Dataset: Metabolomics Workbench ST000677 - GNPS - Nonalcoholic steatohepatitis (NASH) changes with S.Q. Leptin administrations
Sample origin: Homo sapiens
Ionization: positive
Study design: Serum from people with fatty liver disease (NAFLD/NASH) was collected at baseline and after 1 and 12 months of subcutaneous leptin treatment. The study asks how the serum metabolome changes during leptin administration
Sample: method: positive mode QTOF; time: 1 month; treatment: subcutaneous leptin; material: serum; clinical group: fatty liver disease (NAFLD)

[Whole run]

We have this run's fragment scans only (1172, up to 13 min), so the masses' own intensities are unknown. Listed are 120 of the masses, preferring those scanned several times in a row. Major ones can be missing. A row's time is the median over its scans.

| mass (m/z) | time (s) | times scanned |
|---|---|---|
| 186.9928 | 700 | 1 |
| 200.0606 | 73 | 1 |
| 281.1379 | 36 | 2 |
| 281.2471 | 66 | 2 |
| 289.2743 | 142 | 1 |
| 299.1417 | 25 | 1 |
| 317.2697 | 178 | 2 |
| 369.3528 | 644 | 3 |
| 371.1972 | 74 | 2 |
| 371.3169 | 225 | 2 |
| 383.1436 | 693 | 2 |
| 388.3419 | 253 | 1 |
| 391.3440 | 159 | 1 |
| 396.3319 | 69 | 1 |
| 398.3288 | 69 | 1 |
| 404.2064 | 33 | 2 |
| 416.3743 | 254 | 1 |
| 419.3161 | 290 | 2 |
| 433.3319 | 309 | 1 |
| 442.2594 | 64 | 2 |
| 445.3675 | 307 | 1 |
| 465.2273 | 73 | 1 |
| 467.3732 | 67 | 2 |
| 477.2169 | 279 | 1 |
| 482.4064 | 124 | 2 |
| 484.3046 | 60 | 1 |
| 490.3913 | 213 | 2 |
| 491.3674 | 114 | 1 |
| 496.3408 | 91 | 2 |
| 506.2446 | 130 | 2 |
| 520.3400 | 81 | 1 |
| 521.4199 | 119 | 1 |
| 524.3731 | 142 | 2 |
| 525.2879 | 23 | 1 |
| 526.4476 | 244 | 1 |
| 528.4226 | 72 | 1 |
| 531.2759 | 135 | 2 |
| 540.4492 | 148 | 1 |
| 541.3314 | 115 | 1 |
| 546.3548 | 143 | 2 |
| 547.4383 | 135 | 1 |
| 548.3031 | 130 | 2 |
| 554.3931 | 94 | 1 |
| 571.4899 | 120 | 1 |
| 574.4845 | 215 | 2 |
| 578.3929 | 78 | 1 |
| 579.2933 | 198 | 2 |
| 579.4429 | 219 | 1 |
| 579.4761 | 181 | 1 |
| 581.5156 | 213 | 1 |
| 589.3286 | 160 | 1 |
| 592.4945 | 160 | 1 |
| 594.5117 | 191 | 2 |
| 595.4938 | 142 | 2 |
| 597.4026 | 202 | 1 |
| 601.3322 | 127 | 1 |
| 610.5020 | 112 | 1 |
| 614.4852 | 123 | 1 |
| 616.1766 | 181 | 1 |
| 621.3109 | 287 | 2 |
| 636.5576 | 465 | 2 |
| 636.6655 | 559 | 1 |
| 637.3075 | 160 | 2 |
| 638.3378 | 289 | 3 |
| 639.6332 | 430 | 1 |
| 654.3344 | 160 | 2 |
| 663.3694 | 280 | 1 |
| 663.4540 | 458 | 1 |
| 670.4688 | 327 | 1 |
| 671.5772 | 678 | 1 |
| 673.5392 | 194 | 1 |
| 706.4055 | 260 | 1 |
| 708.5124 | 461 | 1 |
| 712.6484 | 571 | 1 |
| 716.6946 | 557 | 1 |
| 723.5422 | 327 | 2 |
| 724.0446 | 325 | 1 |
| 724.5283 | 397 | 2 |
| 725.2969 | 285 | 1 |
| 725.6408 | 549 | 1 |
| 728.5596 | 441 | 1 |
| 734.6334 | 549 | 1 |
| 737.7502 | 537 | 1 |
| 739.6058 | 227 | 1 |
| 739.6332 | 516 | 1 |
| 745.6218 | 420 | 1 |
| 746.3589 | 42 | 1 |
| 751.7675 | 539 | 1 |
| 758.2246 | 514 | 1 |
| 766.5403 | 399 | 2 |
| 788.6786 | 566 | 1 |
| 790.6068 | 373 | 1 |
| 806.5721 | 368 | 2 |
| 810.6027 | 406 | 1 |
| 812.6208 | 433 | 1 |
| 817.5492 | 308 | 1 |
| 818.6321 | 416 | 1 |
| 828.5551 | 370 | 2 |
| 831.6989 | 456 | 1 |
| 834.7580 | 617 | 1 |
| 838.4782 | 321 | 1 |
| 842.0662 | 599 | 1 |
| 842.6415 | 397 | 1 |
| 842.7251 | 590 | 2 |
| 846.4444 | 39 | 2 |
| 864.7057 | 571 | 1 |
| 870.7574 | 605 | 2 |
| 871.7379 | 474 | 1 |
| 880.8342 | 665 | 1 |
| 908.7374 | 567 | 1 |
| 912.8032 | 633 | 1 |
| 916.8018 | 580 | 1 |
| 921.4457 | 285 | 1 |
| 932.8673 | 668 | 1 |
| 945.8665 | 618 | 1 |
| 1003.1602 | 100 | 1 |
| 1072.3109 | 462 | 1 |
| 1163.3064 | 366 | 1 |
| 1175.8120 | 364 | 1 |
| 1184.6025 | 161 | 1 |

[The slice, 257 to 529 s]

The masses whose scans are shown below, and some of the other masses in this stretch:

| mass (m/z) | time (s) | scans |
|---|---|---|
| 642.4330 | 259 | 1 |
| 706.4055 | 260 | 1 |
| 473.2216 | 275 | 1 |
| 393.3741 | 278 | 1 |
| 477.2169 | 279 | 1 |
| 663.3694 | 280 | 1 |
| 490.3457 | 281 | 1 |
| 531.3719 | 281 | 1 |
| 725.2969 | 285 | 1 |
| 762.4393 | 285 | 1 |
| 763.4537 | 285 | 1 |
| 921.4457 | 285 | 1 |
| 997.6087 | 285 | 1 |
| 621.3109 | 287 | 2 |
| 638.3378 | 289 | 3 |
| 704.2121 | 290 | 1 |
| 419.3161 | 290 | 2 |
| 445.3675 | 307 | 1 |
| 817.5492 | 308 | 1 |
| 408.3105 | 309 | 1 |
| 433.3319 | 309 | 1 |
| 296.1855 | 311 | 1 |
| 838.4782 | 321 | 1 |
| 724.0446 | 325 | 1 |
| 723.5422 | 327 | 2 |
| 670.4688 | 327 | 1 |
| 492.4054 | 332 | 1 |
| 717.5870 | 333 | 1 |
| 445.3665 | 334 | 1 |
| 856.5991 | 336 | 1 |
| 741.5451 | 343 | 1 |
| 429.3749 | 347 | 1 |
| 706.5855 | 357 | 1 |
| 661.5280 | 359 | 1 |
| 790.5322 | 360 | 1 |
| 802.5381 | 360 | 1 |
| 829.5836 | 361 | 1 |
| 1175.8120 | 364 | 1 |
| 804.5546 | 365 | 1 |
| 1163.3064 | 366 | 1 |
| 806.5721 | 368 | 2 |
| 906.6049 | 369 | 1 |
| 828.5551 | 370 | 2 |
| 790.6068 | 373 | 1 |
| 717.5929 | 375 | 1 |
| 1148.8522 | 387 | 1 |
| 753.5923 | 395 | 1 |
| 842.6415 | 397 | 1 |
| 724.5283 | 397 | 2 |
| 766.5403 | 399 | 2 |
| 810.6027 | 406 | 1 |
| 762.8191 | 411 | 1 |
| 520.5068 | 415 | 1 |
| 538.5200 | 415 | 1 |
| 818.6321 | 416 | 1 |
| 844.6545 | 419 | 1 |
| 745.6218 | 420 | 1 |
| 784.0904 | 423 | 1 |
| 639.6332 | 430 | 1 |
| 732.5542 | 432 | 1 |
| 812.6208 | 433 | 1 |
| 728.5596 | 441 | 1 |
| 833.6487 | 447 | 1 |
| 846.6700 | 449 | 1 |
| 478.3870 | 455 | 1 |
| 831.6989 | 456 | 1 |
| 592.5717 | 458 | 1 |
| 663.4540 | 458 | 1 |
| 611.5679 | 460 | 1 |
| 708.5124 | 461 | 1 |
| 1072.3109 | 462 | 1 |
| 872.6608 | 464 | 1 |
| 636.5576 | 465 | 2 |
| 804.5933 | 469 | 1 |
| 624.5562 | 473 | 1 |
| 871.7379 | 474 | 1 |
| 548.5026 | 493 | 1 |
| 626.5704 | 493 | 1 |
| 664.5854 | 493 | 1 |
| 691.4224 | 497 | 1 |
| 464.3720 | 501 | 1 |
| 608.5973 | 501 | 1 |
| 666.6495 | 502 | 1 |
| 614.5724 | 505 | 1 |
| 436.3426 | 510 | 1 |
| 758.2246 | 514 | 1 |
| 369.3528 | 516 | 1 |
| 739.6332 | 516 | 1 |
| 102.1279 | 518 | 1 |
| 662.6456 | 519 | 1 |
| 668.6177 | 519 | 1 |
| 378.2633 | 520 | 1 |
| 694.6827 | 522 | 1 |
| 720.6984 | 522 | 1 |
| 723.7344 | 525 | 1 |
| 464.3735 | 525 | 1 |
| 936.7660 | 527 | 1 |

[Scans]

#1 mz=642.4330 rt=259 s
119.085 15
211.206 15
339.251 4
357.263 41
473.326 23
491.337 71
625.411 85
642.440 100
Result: Low-mass fragments fit 119.085 C9H11+. Candidate ion formulas, none certain: C31H65NO10P+ 0.10. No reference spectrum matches.

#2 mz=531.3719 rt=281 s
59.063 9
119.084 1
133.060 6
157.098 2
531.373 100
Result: Tentative composition C31H52N2O3P+. This ion alone may not settle the call.

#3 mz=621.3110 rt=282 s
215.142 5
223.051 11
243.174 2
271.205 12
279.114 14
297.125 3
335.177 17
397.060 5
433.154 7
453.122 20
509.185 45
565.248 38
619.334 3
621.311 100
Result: Likely formula C33H50O7P2 ([M+H]+, ion C33H51O7P2+). Class: Benzene and substituted derivatives.
Fragment ions:
m/z 621.311 C33H51O7P2+ precursor
m/z 565.248 C29H43O7P2+ (loss of C4H8)
m/z 509.185 C25H35O7P2+
m/z 453.122 C21H27O7P2+
m/z 433.154 C19H31O7P2+
m/z 397.060 C17H19O7P2+
m/z 297.125 C15H22O4P+
m/z 279.114 C15H20O3P+
m/z 271.205 C19H27O+
m/z 243.174 C17H23O+
m/z 223.051 C11H12O3P+
m/z 215.142 C15H19O+

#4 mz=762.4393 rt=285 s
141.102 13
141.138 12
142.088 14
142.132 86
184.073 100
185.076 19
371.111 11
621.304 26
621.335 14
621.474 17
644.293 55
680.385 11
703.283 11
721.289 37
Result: Low-mass fragments fit 141.138 C8H17N2+. No confident formula. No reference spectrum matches.

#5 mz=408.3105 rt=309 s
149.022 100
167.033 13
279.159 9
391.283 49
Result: Likely formula C24H38O4 ([M+NH4]+, ion C24H42NO4+). Class: Benzene and substituted derivatives.
Fragment ions:
m/z 391.283 C24H39O4+ (loss of NH3)
m/z 279.159 C16H23O4+
m/z 149.022 C8H5O3+

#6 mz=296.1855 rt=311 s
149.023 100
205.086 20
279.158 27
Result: [M+NH4]+ of C16H22O4; probably Dibutyl phthalate, CCCCOC(=O)c1ccccc1C(=O)OCCCC or a near isomer. Class: Benzene and substituted derivatives.
Fragment ions:
m/z 279.158 C16H23O4+ (loss of NH3)
m/z 149.023 C8H5O3+
Ranked candidates for C16H22O4 [M+NH4]+:
Dibutyl phthalate, CCCCOC(=O)c1ccccc1C(=O)OCCCC, p=0.45
Diisobutyl phthalate, CC(C)COC(=O)c1ccccc1C(=O)OCC(C)C, p=0.03
something else, p=0.52

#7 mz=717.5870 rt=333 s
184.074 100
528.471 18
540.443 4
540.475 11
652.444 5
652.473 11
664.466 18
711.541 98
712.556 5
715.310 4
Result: Likely formula C40H81N2O6P ([M+H]+, ion C40H82N2O6P+).

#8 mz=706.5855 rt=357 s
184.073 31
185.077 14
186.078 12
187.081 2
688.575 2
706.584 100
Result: Candidate ion formulas, none certain: C38H81N3O6P+ 0.35. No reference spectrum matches.

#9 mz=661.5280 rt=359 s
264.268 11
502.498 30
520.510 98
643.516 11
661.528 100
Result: Probably PE-Cer 34:1;O2, C36H73N2O6P, as [M+H]+.
Fragment ions:
m/z 661.528 C36H74N2O6P+ precursor
m/z 643.516 C36H72N2O5P+ (loss of H2O)
m/z 520.510 C34H66NO2+
m/z 502.498 C34H64NO+
m/z 264.268 C18H34N+

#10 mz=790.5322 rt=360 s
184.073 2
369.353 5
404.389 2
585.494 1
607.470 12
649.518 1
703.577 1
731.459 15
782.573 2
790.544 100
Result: Tentative composition C43H78NNaO8P+. A better scan would help confirm this.
Fragment ions:
m/z 790.544 C43H78NNaO8P+ precursor
m/z 731.459 C40H69NaO8P+ (loss of C3H9N)
m/z 404.389 C27H50NO+
m/z 369.353 C27H45+

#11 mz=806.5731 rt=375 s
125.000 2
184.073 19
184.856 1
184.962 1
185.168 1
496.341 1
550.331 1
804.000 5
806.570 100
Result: Level 3: PC 38:6 | C46H80NO8P | [M+H]+.
Fragment ions:
m/z 806.570 C46H81NO8P+ precursor
m/z 550.331 C30H49NO6P+
m/z 184.073 C5H15NO4P+
m/z 125.000 C2H6O4P+

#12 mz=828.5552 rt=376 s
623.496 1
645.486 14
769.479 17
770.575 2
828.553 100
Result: Appears at about the same time as scan 11, and together they fit one molecule, C46H80NO8P, as [M+H]+ there and [M+Na]+ here. So this ion is probably C46H80NNaO8P+.
Fragment ions:
m/z 828.553 C46H80NNaO8P+ precursor
m/z 769.479 C43H71NaO8P+ (loss of C3H9N)

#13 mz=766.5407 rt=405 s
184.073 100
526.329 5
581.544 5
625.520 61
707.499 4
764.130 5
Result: The ion is C43H77NO8P+. Class: Glycerophospholipids.
Fragment ions:
m/z 707.499 C41H72O7P+ (loss of C2H5NO)
m/z 625.520 C41H69O4+
m/z 526.329 C28H49NO6P+
m/z 184.073 C5H15NO4P+

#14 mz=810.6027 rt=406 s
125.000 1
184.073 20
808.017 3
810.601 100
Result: Likely formula C46H84NO8P ([M+H]+, ion C46H85NO8P+). Class: Glycerophospholipids.
Fragment ions:
m/z 810.601 C46H85NO8P+ precursor
m/z 184.073 C5H15NO4P+
m/z 125.000 C2H6O4P+

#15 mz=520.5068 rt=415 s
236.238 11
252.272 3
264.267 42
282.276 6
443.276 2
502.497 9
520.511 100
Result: Tentatively the lipid Cer 34:1;O2 (C34H67NO3, [M+H-H2O]+).
Fragment ions:
m/z 520.511 C34H66NO2+ precursor
m/z 502.497 C34H64NO+ (loss of H2O)
m/z 264.267 C18H34N+
m/z 236.238 C16H30N+

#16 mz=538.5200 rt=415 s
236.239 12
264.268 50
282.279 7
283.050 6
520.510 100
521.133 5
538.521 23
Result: Comes out with scan 15, and the two masses fit one molecule, C34H67NO3, as [M+H-H2O]+ there and [M+H]+ here. ceramide; Cer 18:1;O2/16:0; C34H67NO3; [M+H]+.
Fragment ions:
m/z 538.521 C34H68NO3+ precursor
m/z 520.510 C34H66NO2+ (loss of H2O)
m/z 282.279 C18H36NO+
m/z 264.268 C18H34N+
m/z 236.239 C16H30N+

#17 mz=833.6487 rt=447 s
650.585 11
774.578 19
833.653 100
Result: Probably SM 42:3;O2, C47H91N2O6P, as [M+Na]+.
Fragment ions:
m/z 833.653 C47H91N2NaO6P+ precursor
m/z 774.578 C44H82NNaO6P+ (loss of C3H9N)

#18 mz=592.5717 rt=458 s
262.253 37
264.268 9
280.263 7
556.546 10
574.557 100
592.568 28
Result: Tentatively the lipid Cer 38:2;O2 (C38H73NO3, [M+H]+).
Fragment ions:
m/z 592.568 C38H74NO3+ precursor
m/z 574.557 C38H72NO2+ (loss of H2O)
m/z 556.546 C38H70NO+ (loss of 2 H2O)
m/z 280.263 C18H34NO+
m/z 264.268 C18H34N+
m/z 262.253 C18H32N+

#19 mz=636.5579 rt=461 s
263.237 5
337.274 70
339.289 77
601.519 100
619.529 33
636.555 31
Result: Fragments are those of a diacylglycerol. Mass fits DG 18:1_18:2, C39H70O5, as [M+NH4]+.
Fragment ions:
m/z 636.555 C39H74NO5+ precursor
m/z 619.529 C39H71O5+ (loss of NH3)
m/z 601.519 C39H69O4+ (loss of H2O + NH3)
m/z 339.289 C21H39O3+
m/z 337.274 C21H37O3+
m/z 263.237 C18H31O+

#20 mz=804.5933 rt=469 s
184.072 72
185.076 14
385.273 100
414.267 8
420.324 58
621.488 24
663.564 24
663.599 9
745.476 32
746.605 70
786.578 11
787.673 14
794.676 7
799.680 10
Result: The ion is C47H83NO7P+. Class: Glycerophospholipids. A better scan would help confirm this.
Fragment ions:
m/z 786.578 C47H81NO6P+ (loss of H2O)
m/z 385.273 C25H37O3+
m/z 184.072 C5H15NO4P+

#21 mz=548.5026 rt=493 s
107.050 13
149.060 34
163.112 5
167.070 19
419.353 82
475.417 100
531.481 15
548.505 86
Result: [M+NH4]+ of C35H62O3; probably Irganox 1076, CCCCCCCCCCCCCCCCCCOC(=O)CCc1cc(C(C)(C)C)c(O)c(C(C)(C)C)c1 or a near isomer. Class: Fatty Acyls.
Fragment ions:
m/z 548.505 C35H66NO3+ precursor
m/z 475.417 C31H55O3+ (loss of C4H11N)
m/z 419.353 C27H47O3+
m/z 167.070 C9H11O3+
m/z 163.112 C11H15O+
m/z 149.060 C9H9O2+
m/z 107.050 C7H7O+

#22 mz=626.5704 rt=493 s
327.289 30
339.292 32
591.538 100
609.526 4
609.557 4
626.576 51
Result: The ion is C38H76NO5+.

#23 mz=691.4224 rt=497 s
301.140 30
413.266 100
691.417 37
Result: Tentative composition C40H60NaO8+. A better scan would help confirm this.
Fragment ions:
m/z 691.417 C40H60NaO8+ precursor
m/z 413.266 C24H38NaO4+
m/z 301.140 C16H22NaO4+

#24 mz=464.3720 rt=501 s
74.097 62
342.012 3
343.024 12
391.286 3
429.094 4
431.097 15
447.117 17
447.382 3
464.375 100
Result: Tentative composition C28H50NO4+. A better scan would help confirm this.
Fragment ions:
m/z 464.375 C28H50NO4+ precursor
m/z 391.286 C24H39O4+ (loss of C4H11N)
m/z 74.097 C4H12N+

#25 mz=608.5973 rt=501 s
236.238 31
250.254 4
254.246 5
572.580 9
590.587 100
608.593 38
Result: Tentatively the lipid Cer 39:1;O2 (C39H77NO3, [M+H]+).
Fragment ions:
m/z 608.593 C39H78NO3+ precursor
m/z 590.587 C39H76NO2+ (loss of H2O)
m/z 254.246 C16H32NO+
m/z 250.254 C17H32N+
m/z 236.238 C16H30N+

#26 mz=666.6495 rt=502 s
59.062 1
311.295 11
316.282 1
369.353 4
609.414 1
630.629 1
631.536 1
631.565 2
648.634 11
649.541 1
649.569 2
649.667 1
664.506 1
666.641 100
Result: Reads as inorganic or metal-containing ion.

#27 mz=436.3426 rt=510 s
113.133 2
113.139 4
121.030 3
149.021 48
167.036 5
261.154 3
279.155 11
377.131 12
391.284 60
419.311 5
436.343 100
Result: The ion is C26H46NO4+. A better scan would help confirm this.

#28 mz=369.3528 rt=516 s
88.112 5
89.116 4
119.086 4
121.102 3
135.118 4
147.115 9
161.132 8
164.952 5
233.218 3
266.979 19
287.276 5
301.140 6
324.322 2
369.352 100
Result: Low-mass fragments fit 161.132 C12H17+, 121.102 C9H13+, 119.086 C9H11+, 88.112 C5H14N+. No confident formula. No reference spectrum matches.

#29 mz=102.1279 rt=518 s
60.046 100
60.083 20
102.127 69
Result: Tentative composition C6H16N+. Some main peaks are unassigned, so the spectrum may be mixed.

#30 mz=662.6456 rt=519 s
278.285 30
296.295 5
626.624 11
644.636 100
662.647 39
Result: Tentatively the lipid Cer 43:2;O2 (C43H83NO3, [M+H]+).
Fragment ions:
m/z 662.647 C43H84NO3+ precursor
m/z 644.636 C43H82NO2+ (loss of H2O)
m/z 626.624 C43H80NO+ (loss of 2 H2O)
m/z 296.295 C19H38NO+
m/z 278.285 C19H36N+

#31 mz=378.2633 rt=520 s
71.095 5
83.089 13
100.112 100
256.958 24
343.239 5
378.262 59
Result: Low-mass fragments fit 100.112 C6H14N+. Candidate ion formulas, none certain: C22H36NO4+ 0.23. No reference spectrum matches.

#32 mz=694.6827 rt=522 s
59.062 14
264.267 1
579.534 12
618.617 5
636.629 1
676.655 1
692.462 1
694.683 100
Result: Reads as inorganic or metal-containing ion.

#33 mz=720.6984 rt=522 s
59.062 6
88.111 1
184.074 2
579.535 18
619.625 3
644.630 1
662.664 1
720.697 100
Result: Tentative composition C48H91NNaO+. A better scan would help confirm this.
Fragment ions:
m/z 720.697 C48H91NNaO+ precursor
m/z 579.535 C38H70NNaO+•
m/z 88.111 C5H14N+

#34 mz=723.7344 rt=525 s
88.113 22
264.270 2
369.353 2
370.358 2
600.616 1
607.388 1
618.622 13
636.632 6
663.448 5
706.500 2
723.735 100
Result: Low-mass fragments fit 88.113 C5H14N+. Candidate ion formulas, none certain: C46H95N2O3+ 0.27. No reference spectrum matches.

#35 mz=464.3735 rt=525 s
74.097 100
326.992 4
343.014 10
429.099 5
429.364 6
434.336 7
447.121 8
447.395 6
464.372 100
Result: Tentative composition C28H50NO4+. A better scan would help confirm this.
Fragment ions:
m/z 464.372 C28H50NO4+ precursor
m/z 74.097 C4H12N+

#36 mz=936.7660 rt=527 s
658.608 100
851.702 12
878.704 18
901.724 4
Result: Tentative composition C59H102NO7+.
Fragment ions:
m/z 901.724 C59H97O6+ (loss of H2O + NH3)
m/z 851.702 C54H93NO6+•

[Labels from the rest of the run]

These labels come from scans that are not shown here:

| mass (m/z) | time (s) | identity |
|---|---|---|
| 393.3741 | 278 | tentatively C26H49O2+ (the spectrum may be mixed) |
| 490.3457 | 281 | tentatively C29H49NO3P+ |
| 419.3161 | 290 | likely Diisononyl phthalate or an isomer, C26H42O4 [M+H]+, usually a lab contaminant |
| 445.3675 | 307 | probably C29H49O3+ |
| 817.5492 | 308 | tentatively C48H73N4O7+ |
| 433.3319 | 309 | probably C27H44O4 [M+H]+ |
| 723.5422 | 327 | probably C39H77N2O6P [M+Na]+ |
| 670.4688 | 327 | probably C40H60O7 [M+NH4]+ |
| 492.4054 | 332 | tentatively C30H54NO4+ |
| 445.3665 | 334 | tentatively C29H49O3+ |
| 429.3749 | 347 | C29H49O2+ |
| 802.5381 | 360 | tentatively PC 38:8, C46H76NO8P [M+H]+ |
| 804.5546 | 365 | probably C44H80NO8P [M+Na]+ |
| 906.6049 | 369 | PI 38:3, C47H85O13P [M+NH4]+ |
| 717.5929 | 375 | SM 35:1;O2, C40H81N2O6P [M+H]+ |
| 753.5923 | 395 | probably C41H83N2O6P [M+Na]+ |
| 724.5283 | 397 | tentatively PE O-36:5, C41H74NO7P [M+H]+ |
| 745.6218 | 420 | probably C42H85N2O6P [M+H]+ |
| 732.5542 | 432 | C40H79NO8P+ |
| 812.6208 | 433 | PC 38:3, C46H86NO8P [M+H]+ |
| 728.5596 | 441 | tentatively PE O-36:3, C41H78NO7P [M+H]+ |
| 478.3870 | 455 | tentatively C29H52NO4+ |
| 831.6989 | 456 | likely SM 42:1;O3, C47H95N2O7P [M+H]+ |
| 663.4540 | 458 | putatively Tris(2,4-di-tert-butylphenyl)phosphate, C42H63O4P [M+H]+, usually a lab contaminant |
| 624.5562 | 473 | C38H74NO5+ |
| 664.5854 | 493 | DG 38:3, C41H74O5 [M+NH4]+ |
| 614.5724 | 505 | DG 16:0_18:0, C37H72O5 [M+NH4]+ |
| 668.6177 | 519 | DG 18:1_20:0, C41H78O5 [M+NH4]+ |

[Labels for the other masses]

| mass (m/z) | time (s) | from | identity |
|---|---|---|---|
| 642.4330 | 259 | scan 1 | unlabelled |
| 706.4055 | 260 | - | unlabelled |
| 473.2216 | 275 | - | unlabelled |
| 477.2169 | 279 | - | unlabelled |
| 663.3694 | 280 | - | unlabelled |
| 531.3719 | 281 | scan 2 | tentatively C31H52N2O3P+ |
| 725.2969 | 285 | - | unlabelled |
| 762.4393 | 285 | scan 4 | unlabelled |
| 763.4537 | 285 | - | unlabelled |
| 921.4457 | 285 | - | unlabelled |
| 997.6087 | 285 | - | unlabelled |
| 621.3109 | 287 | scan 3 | probably C33H50O7P2 [M+H]+ |
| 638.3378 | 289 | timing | probably [M+NH4]+ of the molecule that gives 621.3109 (C33H50O7P2) |
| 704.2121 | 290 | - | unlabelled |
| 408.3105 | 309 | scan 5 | probably C24H38O4 [M+NH4]+ |
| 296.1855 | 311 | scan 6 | likely Dibutyl phthalate or an isomer, C16H22O4 [M+NH4]+, usually a lab contaminant |
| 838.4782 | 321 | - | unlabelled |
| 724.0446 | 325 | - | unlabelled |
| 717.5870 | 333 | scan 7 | probably C40H81N2O6P [M+H]+ |
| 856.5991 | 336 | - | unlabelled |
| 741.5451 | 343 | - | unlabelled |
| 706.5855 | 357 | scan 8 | unlabelled |
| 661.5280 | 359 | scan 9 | likely PE-Cer 34:1;O2, C36H73N2O6P [M+H]+ |
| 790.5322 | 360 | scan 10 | tentatively C43H78NNaO8P+ |
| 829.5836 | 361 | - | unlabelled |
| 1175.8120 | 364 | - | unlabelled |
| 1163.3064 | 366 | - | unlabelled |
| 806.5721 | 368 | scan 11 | PC 38:6, C46H80NO8P [M+H]+ |
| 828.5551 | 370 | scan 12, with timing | probably [M+Na]+ of the molecule that gives 806.5721 (PC 38:6) |
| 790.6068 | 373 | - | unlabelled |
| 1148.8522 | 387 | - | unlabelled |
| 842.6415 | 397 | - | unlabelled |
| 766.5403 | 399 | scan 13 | C43H77NO8P+ |
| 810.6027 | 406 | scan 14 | probably C46H84NO8P [M+H]+ |
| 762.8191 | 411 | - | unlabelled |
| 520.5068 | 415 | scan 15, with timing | probably [M+H-H2O]+ of the molecule that gives 538.5200 (Cer 18:1;O2/16:0) |
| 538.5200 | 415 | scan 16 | Cer 18:1;O2/16:0, C34H67NO3 [M+H]+ |
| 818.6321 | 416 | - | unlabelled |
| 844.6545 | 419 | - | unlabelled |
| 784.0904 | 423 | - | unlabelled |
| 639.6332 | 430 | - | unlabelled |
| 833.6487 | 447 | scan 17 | likely SM 42:3;O2, C47H91N2O6P [M+Na]+ |
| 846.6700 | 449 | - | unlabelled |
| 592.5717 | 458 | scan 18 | tentatively Cer 38:2;O2, C38H73NO3 [M+H]+ |
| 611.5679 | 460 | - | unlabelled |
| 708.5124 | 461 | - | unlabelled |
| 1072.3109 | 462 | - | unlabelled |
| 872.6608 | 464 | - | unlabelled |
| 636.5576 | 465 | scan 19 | DG 18:1_18:2, C39H70O5 [M+NH4]+ |
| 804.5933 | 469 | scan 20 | probably C47H83NO7P+ |
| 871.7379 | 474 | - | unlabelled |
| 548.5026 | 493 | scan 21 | likely Irganox 1076 or an isomer, C35H62O3 [M+NH4]+, usually a lab contaminant |
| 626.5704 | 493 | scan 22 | probably C38H76NO5+ |
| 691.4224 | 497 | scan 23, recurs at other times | tentatively C40H60NaO8+ (perhaps background, or a peak's tail) |
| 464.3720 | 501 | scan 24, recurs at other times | tentatively C28H50NO4+ (perhaps background, or a peak's tail) |
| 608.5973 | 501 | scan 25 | tentatively Cer 39:1;O2, C39H77NO3 [M+H]+ |
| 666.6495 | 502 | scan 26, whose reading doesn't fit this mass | unlabelled |
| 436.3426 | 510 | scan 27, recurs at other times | probably C26H46NO4+ (perhaps background, or a peak's tail) |
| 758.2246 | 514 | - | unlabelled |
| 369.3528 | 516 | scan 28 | unlabelled |
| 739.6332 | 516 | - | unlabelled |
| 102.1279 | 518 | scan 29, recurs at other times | tentatively C6H16N+ (the spectrum may be mixed) (perhaps background, or a peak's tail) |
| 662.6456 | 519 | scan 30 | tentatively Cer 43:2;O2, C43H83NO3 [M+H]+ |
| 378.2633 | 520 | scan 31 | unlabelled |
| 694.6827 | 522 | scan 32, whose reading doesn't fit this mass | unlabelled |
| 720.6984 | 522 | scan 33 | tentatively C48H91NNaO+ |
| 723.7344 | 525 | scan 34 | unlabelled |
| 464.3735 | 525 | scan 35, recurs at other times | tentatively C28H50NO4+ (perhaps background, or a peak's tail) |
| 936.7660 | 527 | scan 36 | tentatively C59H102NO7+ |

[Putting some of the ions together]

- At 287 s, 2 masses probably come from one molecule, C33H50O7P2: 621.3109 [M+H]+ and 638.3378 [M+NH4]+.
- At 368 s, 2 masses probably come from one molecule, PC 38:6 (C46H80NO8P): 806.5721 [M+H]+ and 828.5551 [M+Na]+.
- At 415 s, 2 masses probably come from one molecule, Cer 18:1;O2/16:0 (C34H67NO3): 538.5200 [M+H]+ and 520.5068 [M+H-H2O]+.